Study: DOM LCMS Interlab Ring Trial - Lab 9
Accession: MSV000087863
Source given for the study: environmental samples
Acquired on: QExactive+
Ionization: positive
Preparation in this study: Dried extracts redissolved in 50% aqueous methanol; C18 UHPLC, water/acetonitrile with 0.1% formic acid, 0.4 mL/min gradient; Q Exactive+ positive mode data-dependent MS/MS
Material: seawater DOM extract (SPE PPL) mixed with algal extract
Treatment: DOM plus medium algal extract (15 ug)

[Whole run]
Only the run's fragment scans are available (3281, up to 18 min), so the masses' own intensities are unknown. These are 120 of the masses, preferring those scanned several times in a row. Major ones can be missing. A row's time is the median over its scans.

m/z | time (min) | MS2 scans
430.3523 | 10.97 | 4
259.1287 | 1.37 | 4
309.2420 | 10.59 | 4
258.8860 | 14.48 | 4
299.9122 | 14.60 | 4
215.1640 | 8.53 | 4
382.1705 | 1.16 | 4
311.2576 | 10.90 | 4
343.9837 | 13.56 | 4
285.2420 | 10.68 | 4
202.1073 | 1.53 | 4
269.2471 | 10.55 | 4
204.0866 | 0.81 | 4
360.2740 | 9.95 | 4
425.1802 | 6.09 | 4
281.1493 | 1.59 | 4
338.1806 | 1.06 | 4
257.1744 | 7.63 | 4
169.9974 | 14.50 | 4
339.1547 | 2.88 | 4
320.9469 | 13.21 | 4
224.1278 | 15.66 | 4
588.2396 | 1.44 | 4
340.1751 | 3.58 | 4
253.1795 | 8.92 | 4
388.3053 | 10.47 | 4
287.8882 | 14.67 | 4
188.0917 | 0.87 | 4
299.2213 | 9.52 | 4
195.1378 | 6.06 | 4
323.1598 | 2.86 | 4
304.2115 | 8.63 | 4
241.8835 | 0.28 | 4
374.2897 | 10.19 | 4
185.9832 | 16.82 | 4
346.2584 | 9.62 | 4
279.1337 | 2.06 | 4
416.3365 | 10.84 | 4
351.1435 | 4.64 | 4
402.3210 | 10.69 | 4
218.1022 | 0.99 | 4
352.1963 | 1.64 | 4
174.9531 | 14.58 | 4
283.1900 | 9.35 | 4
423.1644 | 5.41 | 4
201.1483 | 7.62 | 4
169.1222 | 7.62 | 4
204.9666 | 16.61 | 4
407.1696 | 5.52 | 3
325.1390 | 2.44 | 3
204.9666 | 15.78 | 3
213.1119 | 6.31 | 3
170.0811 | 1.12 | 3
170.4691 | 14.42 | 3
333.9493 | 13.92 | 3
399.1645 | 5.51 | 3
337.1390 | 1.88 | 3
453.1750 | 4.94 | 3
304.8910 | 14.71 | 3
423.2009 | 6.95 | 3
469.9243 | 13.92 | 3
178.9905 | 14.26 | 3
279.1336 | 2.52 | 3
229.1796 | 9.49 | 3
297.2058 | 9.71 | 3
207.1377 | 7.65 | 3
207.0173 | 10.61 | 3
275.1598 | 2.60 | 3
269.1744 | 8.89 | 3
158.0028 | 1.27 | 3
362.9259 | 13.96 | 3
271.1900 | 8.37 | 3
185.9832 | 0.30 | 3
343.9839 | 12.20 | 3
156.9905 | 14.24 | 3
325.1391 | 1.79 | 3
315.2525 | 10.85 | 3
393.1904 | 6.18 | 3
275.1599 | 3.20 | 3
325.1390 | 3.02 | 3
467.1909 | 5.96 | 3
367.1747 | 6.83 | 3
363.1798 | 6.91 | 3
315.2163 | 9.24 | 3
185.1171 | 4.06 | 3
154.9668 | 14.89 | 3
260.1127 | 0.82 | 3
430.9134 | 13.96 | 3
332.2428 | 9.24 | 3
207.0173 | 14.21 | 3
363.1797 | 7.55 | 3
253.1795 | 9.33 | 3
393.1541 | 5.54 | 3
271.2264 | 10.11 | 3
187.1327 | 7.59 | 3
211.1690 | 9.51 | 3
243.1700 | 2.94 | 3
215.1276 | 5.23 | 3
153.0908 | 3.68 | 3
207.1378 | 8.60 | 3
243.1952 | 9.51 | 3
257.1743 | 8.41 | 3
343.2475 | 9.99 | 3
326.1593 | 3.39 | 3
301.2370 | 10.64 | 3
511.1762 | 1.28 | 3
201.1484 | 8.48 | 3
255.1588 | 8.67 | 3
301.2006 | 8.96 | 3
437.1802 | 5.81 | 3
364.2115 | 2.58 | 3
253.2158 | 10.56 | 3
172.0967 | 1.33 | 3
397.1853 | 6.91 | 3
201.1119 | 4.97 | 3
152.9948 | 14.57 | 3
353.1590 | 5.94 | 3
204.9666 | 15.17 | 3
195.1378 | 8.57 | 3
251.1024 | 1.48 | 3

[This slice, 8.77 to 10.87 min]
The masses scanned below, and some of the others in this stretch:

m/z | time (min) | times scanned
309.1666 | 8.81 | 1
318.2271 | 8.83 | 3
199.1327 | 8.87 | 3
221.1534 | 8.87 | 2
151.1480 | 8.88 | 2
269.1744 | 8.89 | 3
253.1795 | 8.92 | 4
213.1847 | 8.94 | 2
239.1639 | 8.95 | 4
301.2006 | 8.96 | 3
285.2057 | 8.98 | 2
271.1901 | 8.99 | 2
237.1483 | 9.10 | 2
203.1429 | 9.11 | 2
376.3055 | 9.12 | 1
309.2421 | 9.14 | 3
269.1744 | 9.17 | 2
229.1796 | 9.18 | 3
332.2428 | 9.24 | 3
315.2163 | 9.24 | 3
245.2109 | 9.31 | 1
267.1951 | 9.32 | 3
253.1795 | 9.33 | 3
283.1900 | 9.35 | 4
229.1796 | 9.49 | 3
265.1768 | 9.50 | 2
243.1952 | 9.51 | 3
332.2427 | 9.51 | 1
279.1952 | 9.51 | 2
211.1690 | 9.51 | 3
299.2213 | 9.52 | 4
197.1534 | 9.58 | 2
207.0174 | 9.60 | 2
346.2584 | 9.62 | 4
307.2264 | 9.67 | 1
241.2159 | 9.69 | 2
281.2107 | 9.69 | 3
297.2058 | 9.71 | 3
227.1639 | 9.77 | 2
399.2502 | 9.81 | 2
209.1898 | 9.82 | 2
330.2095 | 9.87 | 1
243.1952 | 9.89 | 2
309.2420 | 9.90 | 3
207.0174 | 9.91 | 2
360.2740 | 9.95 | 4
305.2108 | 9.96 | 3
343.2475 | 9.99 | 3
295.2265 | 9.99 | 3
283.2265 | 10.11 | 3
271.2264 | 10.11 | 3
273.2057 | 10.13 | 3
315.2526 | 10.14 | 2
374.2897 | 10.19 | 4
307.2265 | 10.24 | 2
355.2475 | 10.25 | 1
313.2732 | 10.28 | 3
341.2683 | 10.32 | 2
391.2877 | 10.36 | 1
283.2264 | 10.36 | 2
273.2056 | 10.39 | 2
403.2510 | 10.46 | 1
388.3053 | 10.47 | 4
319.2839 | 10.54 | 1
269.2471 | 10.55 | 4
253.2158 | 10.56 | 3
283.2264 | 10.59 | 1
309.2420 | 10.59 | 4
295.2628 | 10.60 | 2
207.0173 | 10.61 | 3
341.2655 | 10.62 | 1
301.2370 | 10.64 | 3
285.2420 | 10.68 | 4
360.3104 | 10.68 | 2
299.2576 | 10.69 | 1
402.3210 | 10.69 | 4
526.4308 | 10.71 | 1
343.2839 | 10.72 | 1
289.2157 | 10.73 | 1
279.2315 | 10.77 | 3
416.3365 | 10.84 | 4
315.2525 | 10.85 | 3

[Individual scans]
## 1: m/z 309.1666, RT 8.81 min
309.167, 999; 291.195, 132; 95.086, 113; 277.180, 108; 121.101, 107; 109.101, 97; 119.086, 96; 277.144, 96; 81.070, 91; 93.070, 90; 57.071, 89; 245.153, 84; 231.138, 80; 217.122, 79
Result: C15H26NaO5+; most likely C15H26O5 as [M+Na]+. No structure assigned. This ion alone may not settle the call. (p = 0.91).
Assigned peaks: m/z 57.071 C4H9+; m/z 81.070 C6H9+; m/z 93.070 C7H9+; m/z 95.086 C7H11+; m/z 109.101 C8H13+; m/z 119.086 C9H11+; m/z 121.101 C9H13+ (C6H13NaO5 lost); m/z 217.122 C14H17O2+; m/z 231.138 C15H19O2+; m/z 309.167 C15H26NaO5+ precursor

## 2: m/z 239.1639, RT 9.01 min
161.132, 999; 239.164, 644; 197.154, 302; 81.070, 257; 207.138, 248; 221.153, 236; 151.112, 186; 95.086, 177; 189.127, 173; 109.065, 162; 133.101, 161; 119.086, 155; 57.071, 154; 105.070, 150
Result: C14H23O3+; most likely C14H22O3 as [M+H]+. No structure assigned. (p = 0.85).
Assigned peaks: m/z 57.071 C4H9+ (C10H14O3 lost); m/z 81.070 C6H9+ (C8H14O3 lost); m/z 95.086 C7H11+ (C7H12O3 lost); m/z 105.070 C8H9+ (C6H14O3 lost); m/z 109.065 C7H9O+ (C7H14O2 lost); m/z 119.086 C9H11+ (C5H12O3 lost); m/z 133.101 C10H13+ (C4H10O3 lost); m/z 151.112 C10H15O+ (C4H8O2 lost); m/z 161.132 C12H17+ (C2H6O3 lost); m/z 189.127 C13H17O+; m/z 197.154 C12H21O2+ (C2H2O lost); m/z 207.138 C13H19O2+ (CH4O lost); m/z 221.153 C14H21O2+ (H2O lost); m/z 239.164 C14H23O3+ precursor

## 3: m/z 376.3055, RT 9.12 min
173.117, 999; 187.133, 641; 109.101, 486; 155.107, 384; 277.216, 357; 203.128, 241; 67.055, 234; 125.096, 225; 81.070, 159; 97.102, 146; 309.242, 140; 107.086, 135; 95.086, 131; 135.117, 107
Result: C20H42NO5+; most likely C20H38O5 as [M+NH4]+. No structure assigned. (p = 0.87). Class: Fatty Acyls.
Assigned peaks: m/z 67.055 C5H7+; m/z 81.070 C6H9+; m/z 95.086 C7H11+; m/z 97.102 C7H13+; m/z 107.086 C8H11+; m/z 109.101 C8H13+; m/z 125.096 C8H13O+; m/z 135.117 C10H15+; m/z 155.107 C9H15O2+; m/z 173.117 C9H17O3+; m/z 187.133 C10H19O3+ (C10H23NO2 lost); m/z 203.128 C10H19O4+ (C10H23NO lost); m/z 277.216 C18H29O2+; m/z 309.242 C19H33O3+

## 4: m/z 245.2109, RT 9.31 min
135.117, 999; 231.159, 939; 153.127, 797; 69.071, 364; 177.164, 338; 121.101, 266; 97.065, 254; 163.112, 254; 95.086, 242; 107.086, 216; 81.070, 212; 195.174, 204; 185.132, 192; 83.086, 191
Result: C14H29O3+; most likely C14H28O3 as [M+H]+. No structure assigned.

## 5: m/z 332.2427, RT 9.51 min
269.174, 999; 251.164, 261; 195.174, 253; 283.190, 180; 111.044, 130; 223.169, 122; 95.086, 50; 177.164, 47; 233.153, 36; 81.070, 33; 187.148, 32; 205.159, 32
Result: C17H34NO5+; most likely C17H30O5 as [M+NH4]+. No structure assigned.

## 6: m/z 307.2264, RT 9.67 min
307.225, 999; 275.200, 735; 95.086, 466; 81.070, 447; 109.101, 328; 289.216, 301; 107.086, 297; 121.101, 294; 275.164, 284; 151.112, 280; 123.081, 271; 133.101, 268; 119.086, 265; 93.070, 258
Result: Losses from the precursor: H2O to 289.216. By mass alone: 133.101 C10H13+, 123.081 C8H11O+, 121.101 C9H13+, 119.086 C9H11+, 109.101 C8H13+, 107.086 C8H11+, 95.086 C7H11+, 93.070 C7H9+, 81.070 C6H9+.

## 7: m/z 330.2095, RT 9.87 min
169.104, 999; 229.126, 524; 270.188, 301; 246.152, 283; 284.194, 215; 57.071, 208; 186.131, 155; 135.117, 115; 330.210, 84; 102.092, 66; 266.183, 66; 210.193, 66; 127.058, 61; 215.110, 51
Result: C17H32NO3S+; most likely C17H31NO3S as [M+H]+. No structure assigned. (p = 0.90). Class: Carboxylic acids and derivatives.
Assigned peaks: m/z 57.071 C4H9+; m/z 102.092 C5H12NO+; m/z 127.058 C7H11S+; m/z 135.117 C10H15+ (C7H17NO3S lost); m/z 169.104 C10H17S+ (C7H15NO3 lost); m/z 186.131 C10H20NS+ (C7H12O3 lost); m/z 215.110 C11H19O2S+ (C6H13NO lost); m/z 229.126 C12H21O2S+ (C5H11NO lost); m/z 246.152 C12H24NO2S+ (C5H8O lost); m/z 270.188 C15H28NOS+ (C2H4O2 lost); m/z 330.210 C17H32NO3S+ precursor

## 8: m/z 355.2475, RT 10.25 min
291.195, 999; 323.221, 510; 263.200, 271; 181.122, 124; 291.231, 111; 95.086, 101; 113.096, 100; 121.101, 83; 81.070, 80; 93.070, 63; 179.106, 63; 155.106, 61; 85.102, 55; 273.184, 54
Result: C20H35O5+; most likely C20H34O5 as [M+H]+. No structure assigned.

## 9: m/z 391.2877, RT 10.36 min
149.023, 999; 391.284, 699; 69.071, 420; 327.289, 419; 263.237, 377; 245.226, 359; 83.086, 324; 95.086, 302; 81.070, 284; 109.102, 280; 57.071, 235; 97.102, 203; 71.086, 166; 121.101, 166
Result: By mass alone: 149.023 C8H5O3+, 121.101 C9H13+, 109.102 C8H13+, 97.102 C7H13+, 95.086 C7H11+, 83.086 C6H11+, 81.070 C6H9+, 71.086 C5H11+.

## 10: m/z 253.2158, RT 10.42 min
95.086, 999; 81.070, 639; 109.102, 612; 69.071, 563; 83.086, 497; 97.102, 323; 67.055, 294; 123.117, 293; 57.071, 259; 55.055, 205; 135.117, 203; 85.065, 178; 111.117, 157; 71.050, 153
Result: Composition C16H29O2+; not identified further. (p = 1.00). Class: Fatty Acyls.
Assigned peaks: m/z 55.055 C4H7+ (C12H22O2 lost); m/z 57.071 C4H9+ (C12H20O2 lost); m/z 67.055 C5H7+ (C11H22O2 lost); m/z 69.071 C5H9+ (C11H20O2 lost); m/z 71.050 C4H7O+ (C12H22O lost); m/z 81.070 C6H9+ (C10H20O2 lost); m/z 83.086 C6H11+ (C10H18O2 lost); m/z 85.065 C5H9O+ (C11H20O lost); m/z 95.086 C7H11+ (C9H18O2 lost); m/z 97.102 C7H13+ (C9H16O2 lost); m/z 109.102 C8H13+ (C8H16O2 lost); m/z 111.117 C8H15+ (C8H14O2 lost); m/z 123.117 C9H15+ (C7H14O2 lost); m/z 135.117 C10H15+ (C6H14O2 lost)

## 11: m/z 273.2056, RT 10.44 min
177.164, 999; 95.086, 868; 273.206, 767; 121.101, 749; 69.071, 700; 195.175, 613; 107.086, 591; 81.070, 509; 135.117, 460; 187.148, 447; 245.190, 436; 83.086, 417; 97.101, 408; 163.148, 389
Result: Composition C15H29O4+; not identified further. (p = 1.00). Class: Fatty Acyls.
Assigned peaks: m/z 69.071 C5H9+; m/z 81.070 C6H9+ (C9H20O4 lost); m/z 83.086 C6H11+ (C9H18O4 lost); m/z 95.086 C7H11+ (C8H18O4 lost); m/z 97.101 C7H13+ (C8H16O4 lost); m/z 107.086 C8H11+; m/z 121.101 C9H13+; m/z 135.117 C10H15+; m/z 163.148 C12H19+; m/z 177.164 C13H21+; m/z 187.148 C14H19+; m/z 195.175 C13H23O+ (C2H6O3 lost); m/z 273.206 C15H29O4+ precursor

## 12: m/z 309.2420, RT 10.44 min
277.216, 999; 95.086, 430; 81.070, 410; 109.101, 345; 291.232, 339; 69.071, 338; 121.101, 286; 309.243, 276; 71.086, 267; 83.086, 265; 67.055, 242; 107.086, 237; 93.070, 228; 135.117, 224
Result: A weak lead: FA 18:3;O methyl ester, C19H32O3, [M+H]+. (p = 0.62).
Assigned peaks: m/z 67.055 C5H7+; m/z 69.071 C5H9+; m/z 71.086 C5H11+; m/z 81.070 C6H9+; m/z 83.086 C6H11+; m/z 93.070 C7H9+; m/z 95.086 C7H11+; m/z 107.086 C8H11+; m/z 109.101 C8H13+; m/z 121.101 C9H13+ (C10H20O3 lost); m/z 135.117 C10H15+ (C9H18O3 lost); m/z 277.216 C18H29O2+ (CH4O lost); m/z 291.232 C19H31O2+ (H2O lost); m/z 309.243 C19H33O3+ precursor

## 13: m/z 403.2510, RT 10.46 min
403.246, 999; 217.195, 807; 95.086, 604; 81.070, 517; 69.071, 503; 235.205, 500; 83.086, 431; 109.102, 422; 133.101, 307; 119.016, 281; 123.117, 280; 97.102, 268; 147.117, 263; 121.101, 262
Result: Candidate ion formulas, none certain: C21H39O5S+ 0.18. By mass alone: 147.117 C11H15+, 133.101 C10H13+, 123.117 C9H15+, 121.101 C9H13+, 109.102 C8H13+, 97.102 C7H13+, 95.086 C7H11+, 83.086 C6H11+, 81.070 C6H9+.

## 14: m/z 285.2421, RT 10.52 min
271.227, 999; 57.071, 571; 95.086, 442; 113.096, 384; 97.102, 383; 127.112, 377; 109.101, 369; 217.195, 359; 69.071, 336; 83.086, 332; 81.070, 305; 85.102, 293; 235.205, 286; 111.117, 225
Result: C17H33O3+; most likely C17H32O3 as [M+H]+. No structure assigned. (p = 0.91).
Assigned peaks: m/z 57.071 C4H9+; m/z 69.071 C5H9+; m/z 81.070 C6H9+; m/z 83.086 C6H11+; m/z 85.102 C6H13+; m/z 95.086 C7H11+ (C10H22O3 lost); m/z 97.102 C7H13+ (C10H20O3 lost); m/z 109.101 C8H13+ (C9H20O3 lost); m/z 111.117 C8H15+ (C9H18O3 lost); m/z 113.096 C7H13O+ (C10H20O2 lost); m/z 127.112 C8H15O+ (C9H18O2 lost); m/z 217.195 C16H25+; m/z 235.205 C16H27O+; m/z 271.227 C16H31O3+ (CH2 lost)
Possible structures for C17H32O3 [M+H]+ (probability): methyl 12-oxohexadecanoate, CCCCC(=O)CCCCCCCCCCC(=O)OC (10%); methyl 11-oxohexadecanoate, CCCCCC(=O)CCCCCCCCCC(=O)OC (3%); something else (87%)

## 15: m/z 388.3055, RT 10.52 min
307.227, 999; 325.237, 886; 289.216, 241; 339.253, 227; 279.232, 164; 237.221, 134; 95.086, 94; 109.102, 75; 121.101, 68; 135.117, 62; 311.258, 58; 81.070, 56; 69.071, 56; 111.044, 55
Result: C21H42NO5+; most likely C21H38O5 as [M+NH4]+. No structure assigned. (p = 0.98).
Assigned peaks: m/z 69.071 C5H9+; m/z 81.070 C6H9+; m/z 95.086 C7H11+; m/z 109.102 C8H13+; m/z 111.044 C6H7O2+; m/z 121.101 C9H13+; m/z 135.117 C10H15+; m/z 237.221 C16H29O+ (C5H13NO4 lost); m/z 279.232 C18H31O2+; m/z 289.216 C19H29O2+; m/z 307.227 C19H31O3+; m/z 311.258 C19H35O3+ (C2H7NO2 lost); m/z 325.237 C19H33O4+; m/z 339.253 C20H35O4+

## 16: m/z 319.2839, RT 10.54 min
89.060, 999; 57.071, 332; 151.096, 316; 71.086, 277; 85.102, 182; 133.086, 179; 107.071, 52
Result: Level 2: Triethylene Glycol Monododecyl Ether | C18H38O4 | [M+H]+ | CCCCCCCCCCCCOCCOCCOCCO Chain, branch and double-bond positions are not determined.
Assigned peaks: m/z 57.071 C4H9+; m/z 71.086 C5H11+; m/z 85.102 C6H13+; m/z 107.071 C4H11O3+; m/z 151.096 C6H15O4+ (C12H24 lost)

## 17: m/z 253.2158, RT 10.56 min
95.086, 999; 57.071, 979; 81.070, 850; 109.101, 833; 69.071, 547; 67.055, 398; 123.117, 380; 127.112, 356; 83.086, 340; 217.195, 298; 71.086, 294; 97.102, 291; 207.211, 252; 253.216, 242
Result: Composition C16H29O2+; not identified further. (p = 1.00). Class: Fatty Acyls.
Assigned peaks: m/z 57.071 C4H9+ (C12H20O2 lost); m/z 67.055 C5H7+ (C11H22O2 lost); m/z 69.071 C5H9+ (C11H20O2 lost); m/z 71.086 C5H11+ (C11H18O2 lost); m/z 81.070 C6H9+ (C10H20O2 lost); m/z 83.086 C6H11+ (C10H18O2 lost); m/z 95.086 C7H11+ (C9H18O2 lost); m/z 97.102 C7H13+ (C9H16O2 lost); m/z 109.101 C8H13+ (C8H16O2 lost); m/z 123.117 C9H15+ (C7H14O2 lost); m/z 127.112 C8H15O+ (C8H14O lost); m/z 207.211 C15H27+ (CH2O2 lost); m/z 217.195 C16H25+ (2 H2O lost); m/z 253.216 C16H29O2+ precursor

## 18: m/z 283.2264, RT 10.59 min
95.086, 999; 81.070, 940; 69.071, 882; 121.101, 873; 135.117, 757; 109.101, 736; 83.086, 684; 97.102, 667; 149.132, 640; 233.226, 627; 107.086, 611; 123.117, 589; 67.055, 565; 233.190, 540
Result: Composition C17H31O3+; not identified further. (p = 0.99).
Assigned peaks: m/z 67.055 C5H7+; m/z 69.071 C5H9+; m/z 81.070 C6H9+; m/z 83.086 C6H11+; m/z 95.086 C7H11+ (C10H20O3 lost); m/z 97.102 C7H13+ (C10H18O3 lost); m/z 107.086 C8H11+ (C9H20O3 lost); m/z 109.101 C8H13+ (C9H18O3 lost); m/z 121.101 C9H13+ (C8H18O3 lost); m/z 123.117 C9H15+ (C8H16O3 lost); m/z 135.117 C10H15+ (C7H16O3 lost); m/z 149.132 C11H17+ (C6H14O3 lost); m/z 233.190 C16H25O+

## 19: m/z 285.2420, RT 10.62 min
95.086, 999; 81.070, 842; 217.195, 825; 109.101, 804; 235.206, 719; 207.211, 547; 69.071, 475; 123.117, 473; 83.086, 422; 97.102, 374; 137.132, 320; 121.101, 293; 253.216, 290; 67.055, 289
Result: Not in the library, but it fragments like Methyl 12-hydroxyoctadecanoate (CCCCCCC(O)CCCCCCCCCCC(=O)OC) offset by -30.0470 = -C2H6. (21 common, 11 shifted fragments) So [M+H]+ of C17H32O3. The scaffold is a hypothesis.
Assigned peaks: m/z 67.055 C5H7+; m/z 69.071 C5H9+; m/z 81.070 C6H9+; m/z 83.086 C6H11+; m/z 95.086 C7H11+ (C10H22O3 lost); m/z 97.102 C7H13+ (C10H20O3 lost); m/z 109.101 C8H13+ (C9H20O3 lost); m/z 121.101 C9H13+; m/z 123.117 C9H15+ (C8H18O3 lost); m/z 137.132 C10H17+ (C7H16O3 lost); m/z 217.195 C16H25+; m/z 235.206 C16H27O+

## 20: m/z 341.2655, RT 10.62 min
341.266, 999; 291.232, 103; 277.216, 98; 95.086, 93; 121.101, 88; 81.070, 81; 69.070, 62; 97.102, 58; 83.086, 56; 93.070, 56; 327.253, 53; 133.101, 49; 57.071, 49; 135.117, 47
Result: Elutes with scan 16, and the two masses fit one molecule, C18H38O4, as [M+H]+ there and [M+Na]+ here. The ion is then C18H38NaO4+.
Assigned peaks: m/z 57.071 C4H9+; m/z 69.070 C5H9+; m/z 81.070 C6H9+; m/z 83.086 C6H11+; m/z 93.070 C7H9+; m/z 95.086 C7H11+; m/z 97.102 C7H13+; m/z 121.101 C9H13+; m/z 133.101 C10H13+; m/z 135.117 C10H15+; m/z 341.266 C18H38NaO4+ precursor

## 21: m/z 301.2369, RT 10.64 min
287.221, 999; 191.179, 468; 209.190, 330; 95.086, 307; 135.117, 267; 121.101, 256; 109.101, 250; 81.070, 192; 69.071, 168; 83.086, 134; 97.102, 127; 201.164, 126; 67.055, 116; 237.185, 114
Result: C17H33O4+; most likely C17H32O4 as [M+H]+. No structure assigned. (p = 0.99). Class: Fatty Acyls.
Assigned peaks: m/z 67.055 C5H7+; m/z 69.071 C5H9+; m/z 81.070 C6H9+; m/z 83.086 C6H11+; m/z 95.086 C7H11+; m/z 97.102 C7H13+; m/z 109.101 C8H13+ (C9H20O4 lost); m/z 121.101 C9H13+; m/z 135.117 C10H15+; m/z 191.179 C14H23+; m/z 201.164 C15H21+; m/z 209.190 C14H25O+ (C3H8O3 lost); m/z 237.185 C15H25O2+; m/z 287.221 C16H31O4+ (CH2 lost)
Possible structures for C17H32O4 [M+H]+ (probability): Dimethyl Pentadecanedioate, COC(=O)CCCCCCCCCCCCCC(=O)OC (15%); something else (85%)

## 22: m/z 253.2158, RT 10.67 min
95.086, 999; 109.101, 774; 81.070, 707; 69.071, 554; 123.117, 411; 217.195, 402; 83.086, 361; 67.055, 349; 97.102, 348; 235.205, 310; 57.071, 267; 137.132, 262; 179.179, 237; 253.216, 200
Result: Composition C16H29O2+; not identified further. (p = 1.00). Class: Fatty Acyls.
Assigned peaks: m/z 57.071 C4H9+ (C12H20O2 lost); m/z 67.055 C5H7+ (C11H22O2 lost); m/z 69.071 C5H9+ (C11H20O2 lost); m/z 81.070 C6H9+ (C10H20O2 lost); m/z 83.086 C6H11+ (C10H18O2 lost); m/z 95.086 C7H11+ (C9H18O2 lost); m/z 97.102 C7H13+ (C9H16O2 lost); m/z 109.101 C8H13+ (C8H16O2 lost); m/z 123.117 C9H15+ (C7H14O2 lost); m/z 137.132 C10H17+ (C6H12O2 lost); m/z 179.179 C13H23+ (C3H6O2 lost); m/z 217.195 C16H25+ (2 H2O lost); m/z 235.205 C16H27O+ (H2O lost); m/z 253.216 C16H29O2+ precursor

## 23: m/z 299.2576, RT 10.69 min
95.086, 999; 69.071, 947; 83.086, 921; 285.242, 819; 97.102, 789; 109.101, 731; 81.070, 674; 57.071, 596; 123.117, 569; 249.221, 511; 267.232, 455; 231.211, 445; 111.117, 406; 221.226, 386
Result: Composition C18H35O3+; not identified further. (p = 1.00).
Assigned peaks: m/z 57.071 C4H9+; m/z 69.071 C5H9+; m/z 81.070 C6H9+; m/z 83.086 C6H11+; m/z 95.086 C7H11+; m/z 97.102 C7H13+; m/z 109.101 C8H13+ (C10H22O3 lost); m/z 111.117 C8H15+ (C10H20O3 lost); m/z 123.117 C9H15+ (C9H20O3 lost); m/z 221.226 C16H29+ (C2H6O3 lost); m/z 231.211 C17H27+; m/z 249.221 C17H29O+; m/z 267.232 C17H31O2+ (CH4O lost); m/z 285.242 C17H33O3+ (CH2 lost)

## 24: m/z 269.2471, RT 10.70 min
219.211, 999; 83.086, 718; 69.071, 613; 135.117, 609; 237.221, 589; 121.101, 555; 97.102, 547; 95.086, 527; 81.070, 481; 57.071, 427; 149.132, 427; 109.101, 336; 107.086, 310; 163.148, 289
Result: Composition C17H33O2+; not identified further. (p = 1.00). Class: Fatty Acyls.
Assigned peaks: m/z 57.071 C4H9+; m/z 69.071 C5H9+; m/z 81.070 C6H9+ (C11H24O2 lost); m/z 83.086 C6H11+ (C11H22O2 lost); m/z 95.086 C7H11+ (C10H22O2 lost); m/z 97.102 C7H13+ (C10H20O2 lost); m/z 107.086 C8H11+; m/z 109.101 C8H13+ (C9H20O2 lost); m/z 121.101 C9H13+; m/z 135.117 C10H15+; m/z 219.211 C16H27+; m/z 237.221 C16H29O+ (CH4O lost)
Possible structures for C17H34O3 [M+H-H2O]+ (probability): methyl 7-hydroxyhexadecanoate, CCCCCCCCCC(O)CCCCCC(=O)OC (7%); methyl 10-hydroxyhexadecanoate, CCCCCCC(O)CCCCCCCCC(=O)OC (7%); methyl 8-hydroxyhexadecanoate, CCCCCCCCC(O)CCCCCCC(=O)OC (6%); methyl 6-hydroxyhexadecanoate, CCCCCCCCCCC(O)CCCCC(=O)OC (5%); methyl 9-hydroxyhexadecanoate, CCCCCCCC(O)CCCCCCCC(=O)OC (3%); something else (72%)

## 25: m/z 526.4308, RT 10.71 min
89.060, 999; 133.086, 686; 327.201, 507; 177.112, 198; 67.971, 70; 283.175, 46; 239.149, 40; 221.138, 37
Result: C27H60NO8+; most likely C27H56O8 as [M+NH4]+. No structure assigned. (p = 0.98). Class: Organooxygen compounds.
Assigned peaks: m/z 239.149 C10H23O6+
Possible structures for C27H56O8 [M+NH4]+ (probability): CCCCCCCCCCCCCOCCOCCOCCOCCOCCOCCOCCO (19%); CCCCCCCCCCCC(C)OCCOCCOCCOCCOCCOCCOCCO (in silico) (10%); something else (71%)

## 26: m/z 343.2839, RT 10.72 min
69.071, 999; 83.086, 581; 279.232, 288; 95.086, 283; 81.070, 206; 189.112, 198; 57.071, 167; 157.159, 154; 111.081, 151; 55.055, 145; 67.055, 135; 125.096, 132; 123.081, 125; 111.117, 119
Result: C20H39O4+; most likely C20H38O4 as [M+H]+. No structure assigned. (p = 0.95).
Assigned peaks: m/z 55.055 C4H7+; m/z 57.071 C4H9+; m/z 67.055 C5H7+; m/z 69.071 C5H9+; m/z 81.070 C6H9+; m/z 83.086 C6H11+; m/z 95.086 C7H11+; m/z 111.081 C7H11O+; m/z 111.117 C8H15+; m/z 123.081 C8H11O+; m/z 125.096 C8H13O+; m/z 157.159 C10H21O+ (C10H18O3 lost); m/z 189.112 C9H17O4+ (C11H22 lost); m/z 279.232 C18H31O2+

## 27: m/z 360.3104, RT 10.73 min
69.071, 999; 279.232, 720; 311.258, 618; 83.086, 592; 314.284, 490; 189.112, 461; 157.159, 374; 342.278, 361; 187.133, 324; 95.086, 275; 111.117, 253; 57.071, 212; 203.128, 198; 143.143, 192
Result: Appears at about the same time as scan 26, and the two masses fit one molecule, C20H38O4, as [M+H]+ there and [M+NH4]+ here. The ion is then C20H42NO4+.
Assigned peaks: m/z 57.071 C4H9+; m/z 69.071 C5H9+; m/z 83.086 C6H11+; m/z 95.086 C7H11+; m/z 111.117 C8H15+; m/z 143.143 C9H19O+; m/z 157.159 C10H21O+; m/z 187.133 C10H19O3+ (C10H23NO lost); m/z 189.112 C9H17O4+ (C11H25N lost); m/z 203.128 C10H19O4+ (C10H23N lost); m/z 279.232 C18H31O2+

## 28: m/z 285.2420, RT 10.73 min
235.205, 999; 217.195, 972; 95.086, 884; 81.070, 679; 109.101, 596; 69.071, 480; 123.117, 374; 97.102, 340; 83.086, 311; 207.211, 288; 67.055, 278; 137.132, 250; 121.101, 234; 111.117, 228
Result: Composition C17H33O3+; not identified further. (p = 1.00).
Assigned peaks: m/z 67.055 C5H7+; m/z 69.071 C5H9+; m/z 81.070 C6H9+; m/z 83.086 C6H11+; m/z 95.086 C7H11+ (C10H22O3 lost); m/z 97.102 C7H13+ (C10H20O3 lost); m/z 109.101 C8H13+ (C9H20O3 lost); m/z 111.117 C8H15+ (C9H18O3 lost); m/z 121.101 C9H13+; m/z 123.117 C9H15+ (C8H18O3 lost); m/z 137.132 C10H17+ (C7H16O3 lost); m/z 207.211 C15H27+ (C2H6O3 lost); m/z 217.195 C16H25+; m/z 235.205 C16H27O+

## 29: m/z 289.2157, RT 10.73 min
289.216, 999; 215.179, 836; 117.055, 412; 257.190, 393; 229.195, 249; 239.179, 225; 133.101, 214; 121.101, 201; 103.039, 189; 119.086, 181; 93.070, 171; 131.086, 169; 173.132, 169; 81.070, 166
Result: Composition C19H29O2+; not identified further. (p = 1.00).
Assigned peaks: m/z 81.070 C6H9+; m/z 93.070 C7H9+ (C12H20O2 lost); m/z 119.086 C9H11+ (C10H18O2 lost); m/z 121.101 C9H13+ (C10H16O2 lost); m/z 131.086 C10H11+ (C9H18O2 lost); m/z 133.101 C10H13+ (C9H16O2 lost); m/z 173.132 C13H17+ (C6H12O2 lost); m/z 215.179 C16H23+ (C3H6O2 lost); m/z 229.195 C17H25+ (C2H4O2 lost); m/z 239.179 C18H23+; m/z 257.190 C18H25O+ (CH4O lost); m/z 289.216 C19H29O2+ precursor

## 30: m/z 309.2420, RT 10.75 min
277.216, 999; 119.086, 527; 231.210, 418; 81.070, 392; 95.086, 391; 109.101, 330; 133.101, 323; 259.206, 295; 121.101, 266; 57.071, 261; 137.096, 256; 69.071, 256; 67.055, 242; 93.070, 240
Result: Composition C19H33O3+; not identified further. (p = 0.99). Class: Fatty Acyls.
Assigned peaks: m/z 57.071 C4H9+; m/z 67.055 C5H7+; m/z 69.071 C5H9+; m/z 81.070 C6H9+; m/z 93.070 C7H9+; m/z 95.086 C7H11+; m/z 109.101 C8H13+; m/z 119.086 C9H11+ (C10H22O3 lost); m/z 121.101 C9H13+ (C10H20O3 lost); m/z 133.101 C10H13+ (C9H20O3 lost); m/z 137.096 C9H13O+ (C10H20O2 lost); m/z 231.210 C17H27+ (C2H6O3 lost); m/z 259.206 C18H27O+; m/z 277.216 C18H29O2+ (CH4O lost)

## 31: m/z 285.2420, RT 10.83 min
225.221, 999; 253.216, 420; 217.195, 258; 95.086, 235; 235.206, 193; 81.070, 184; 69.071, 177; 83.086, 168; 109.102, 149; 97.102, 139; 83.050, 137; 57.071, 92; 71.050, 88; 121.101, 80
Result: C17H33O3+; most likely C17H32O3 as [M+H]+. No structure assigned. (p = 0.98).
Assigned peaks: m/z 57.071 C4H9+; m/z 69.071 C5H9+; m/z 71.050 C4H7O+; m/z 81.070 C6H9+; m/z 83.050 C5H7O+; m/z 83.086 C6H11+; m/z 95.086 C7H11+ (C10H22O3 lost); m/z 97.102 C7H13+ (C10H20O3 lost); m/z 109.102 C8H13+ (C9H20O3 lost); m/z 121.101 C9H13+; m/z 217.195 C16H25+; m/z 225.221 C15H29O+ (C2H4O2 lost); m/z 235.206 C16H27O+; m/z 253.216 C16H29O2+ (CH4O lost)

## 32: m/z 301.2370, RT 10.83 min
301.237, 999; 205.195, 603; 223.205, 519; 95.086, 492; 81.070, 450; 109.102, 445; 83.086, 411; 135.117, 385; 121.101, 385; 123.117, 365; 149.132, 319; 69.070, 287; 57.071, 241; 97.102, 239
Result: C17H33O4+; most likely C17H32O4 as [M+H]+. No structure assigned. (p = 0.93).
Assigned peaks: m/z 57.071 C4H9+; m/z 69.070 C5H9+; m/z 81.070 C6H9+; m/z 83.086 C6H11+; m/z 95.086 C7H11+; m/z 97.102 C7H13+; m/z 109.102 C8H13+ (C9H20O4 lost); m/z 121.101 C9H13+; m/z 123.117 C9H15+ (C8H18O4 lost); m/z 135.117 C10H15+; m/z 149.132 C11H17+; m/z 205.195 C15H25+; m/z 223.205 C15H27O+ (C2H6O3 lost); m/z 301.237 C17H33O4+ precursor

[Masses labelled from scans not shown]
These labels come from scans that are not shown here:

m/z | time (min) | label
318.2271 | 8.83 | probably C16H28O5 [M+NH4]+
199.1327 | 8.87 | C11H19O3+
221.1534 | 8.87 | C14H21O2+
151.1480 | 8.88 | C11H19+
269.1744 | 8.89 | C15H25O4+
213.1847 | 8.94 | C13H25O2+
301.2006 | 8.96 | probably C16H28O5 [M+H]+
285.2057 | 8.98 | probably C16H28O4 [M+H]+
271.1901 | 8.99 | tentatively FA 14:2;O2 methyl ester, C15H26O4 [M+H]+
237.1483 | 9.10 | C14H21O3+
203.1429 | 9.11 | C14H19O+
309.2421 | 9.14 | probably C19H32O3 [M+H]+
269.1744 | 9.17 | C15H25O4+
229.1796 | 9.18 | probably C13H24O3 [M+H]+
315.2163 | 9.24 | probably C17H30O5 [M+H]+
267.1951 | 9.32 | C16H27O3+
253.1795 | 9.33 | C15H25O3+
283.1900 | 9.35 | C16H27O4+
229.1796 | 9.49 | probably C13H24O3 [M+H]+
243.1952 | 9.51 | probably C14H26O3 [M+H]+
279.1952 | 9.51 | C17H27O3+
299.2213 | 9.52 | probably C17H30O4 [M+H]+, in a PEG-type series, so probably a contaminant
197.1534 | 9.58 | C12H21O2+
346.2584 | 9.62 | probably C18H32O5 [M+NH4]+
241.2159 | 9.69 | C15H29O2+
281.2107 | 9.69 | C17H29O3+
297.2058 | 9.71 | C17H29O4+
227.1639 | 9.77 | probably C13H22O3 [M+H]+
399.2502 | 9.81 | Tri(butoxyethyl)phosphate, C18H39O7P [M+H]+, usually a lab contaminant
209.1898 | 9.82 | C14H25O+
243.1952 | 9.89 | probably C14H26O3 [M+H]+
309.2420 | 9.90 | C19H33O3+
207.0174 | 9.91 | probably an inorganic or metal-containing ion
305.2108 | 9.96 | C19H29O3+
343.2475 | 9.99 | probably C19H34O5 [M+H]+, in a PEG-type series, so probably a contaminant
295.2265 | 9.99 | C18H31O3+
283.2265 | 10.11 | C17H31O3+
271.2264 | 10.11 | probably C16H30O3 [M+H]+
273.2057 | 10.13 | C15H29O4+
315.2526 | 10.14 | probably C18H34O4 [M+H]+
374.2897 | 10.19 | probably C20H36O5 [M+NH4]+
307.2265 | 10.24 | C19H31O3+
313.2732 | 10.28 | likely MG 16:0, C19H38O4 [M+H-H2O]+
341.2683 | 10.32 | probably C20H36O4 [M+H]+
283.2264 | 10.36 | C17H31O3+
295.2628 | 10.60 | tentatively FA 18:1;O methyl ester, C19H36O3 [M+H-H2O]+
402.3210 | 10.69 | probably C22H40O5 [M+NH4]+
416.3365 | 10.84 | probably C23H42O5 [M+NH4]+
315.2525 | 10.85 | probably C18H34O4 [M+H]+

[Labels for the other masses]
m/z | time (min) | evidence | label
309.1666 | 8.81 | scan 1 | probably C15H26O5 [M+Na]+
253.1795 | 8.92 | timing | probably [M+H-H2O]+ of the molecule that gives 271.1901 (tentatively FA 14:2;O2 methyl ester)
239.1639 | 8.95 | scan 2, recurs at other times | probably C14H22O3 [M+H]+ (perhaps background, or a peak's tail)
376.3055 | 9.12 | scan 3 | probably C20H38O5 [M+NH4]+
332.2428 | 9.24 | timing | probably [M+NH4]+ of the molecule that gives 315.2163 (C17H30O5)
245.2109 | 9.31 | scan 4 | probably C14H28O3 [M+H]+
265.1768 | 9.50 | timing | probably [M+Na]+ of the molecule that gives 243.1952 (C14H26O3)
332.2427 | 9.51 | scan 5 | probably C17H30O5 [M+NH4]+
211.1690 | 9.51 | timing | probably [M+H-H2O]+ of the molecule that gives 229.1796 (C13H24O3)
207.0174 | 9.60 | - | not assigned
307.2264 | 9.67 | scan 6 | not assigned
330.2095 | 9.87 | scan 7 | probably C17H31NO3S [M+H]+
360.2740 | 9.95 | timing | probably [M+NH4]+ of the molecule that gives 343.2475 (C19H34O5), in a PEG-type series, so probably a contaminant
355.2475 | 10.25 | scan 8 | probably C20H34O5 [M+H]+
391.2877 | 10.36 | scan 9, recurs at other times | not assigned (perhaps background, or a peak's tail)
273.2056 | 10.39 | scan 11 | C15H29O4+
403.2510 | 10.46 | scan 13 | not assigned
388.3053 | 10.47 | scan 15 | probably C21H38O5 [M+NH4]+
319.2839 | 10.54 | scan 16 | putatively Triethylene Glycol Monododecyl Ether or an isomer, C18H38O4 [M+H]+, usually a lab contaminant
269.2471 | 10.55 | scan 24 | C17H33O2+
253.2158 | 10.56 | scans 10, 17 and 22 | C16H29O2+
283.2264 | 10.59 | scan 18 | C17H31O3+
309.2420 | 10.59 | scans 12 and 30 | tentatively FA 18:3;O methyl ester, C19H32O3 [M+H]+
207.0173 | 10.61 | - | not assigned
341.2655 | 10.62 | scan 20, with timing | probably [M+Na]+ of the molecule that gives 319.2839 (putatively Triethylene Glycol Monododecyl Ether or an isomer), usually a lab contaminant
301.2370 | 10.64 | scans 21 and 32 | probably C17H32O4 [M+H]+
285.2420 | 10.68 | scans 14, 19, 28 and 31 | probably C17H32O3 [M+H]+
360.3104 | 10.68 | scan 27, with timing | probably [M+NH4]+ of the molecule that gives 343.2839 (C20H38O4)
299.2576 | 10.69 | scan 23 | C18H35O3+
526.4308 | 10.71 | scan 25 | probably C27H56O8 [M+NH4]+
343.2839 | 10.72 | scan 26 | probably C20H38O4 [M+H]+
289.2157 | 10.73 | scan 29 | C19H29O2+
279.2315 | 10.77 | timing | probably [M+H-2H2O]+ of the molecule that gives 315.2525 (C18H34O4)

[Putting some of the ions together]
- At 8.99 min, 2 masses probably come from one molecule, tentatively FA 14:2;O2 methyl ester (C15H26O4): 271.1901 [M+H]+ and 253.1795 [M+H-H2O]+.
- At 9.24 min, 2 masses probably come from one molecule, C17H30O5: 315.2163 [M+H]+ and 332.2428 [M+NH4]+.
- At 9.49 min, 2 masses probably come from one molecule, C13H24O3: 229.1796 [M+H]+ and 211.1690 [M+H-H2O]+.
- At 9.51 min, 2 masses probably come from one molecule, C14H26O3: 243.1952 [M+H]+ and 265.1768 [M+Na]+.
- At 9.99 min, 2 masses probably come from one molecule, C19H34O5, in a PEG-type series, so probably a contaminant: 343.2475 [M+H]+ and 360.2740 [M+NH4]+.
- At 10.54 min, 2 masses probably come from one molecule, putatively Triethylene Glycol Monododecyl Ether or an isomer (C18H38O4), usually a lab contaminant: 319.2839 [M+H]+ and 341.2655 [M+Na]+.
- At 10.72 min, 2 masses probably come from one molecule, C20H38O4: 343.2839 [M+H]+ and 360.3104 [M+NH4]+.
- At 10.85 min, 2 masses probably come from one molecule, C18H34O4: 315.2525 [M+H]+ and 279.2315 [M+H-2H2O]+.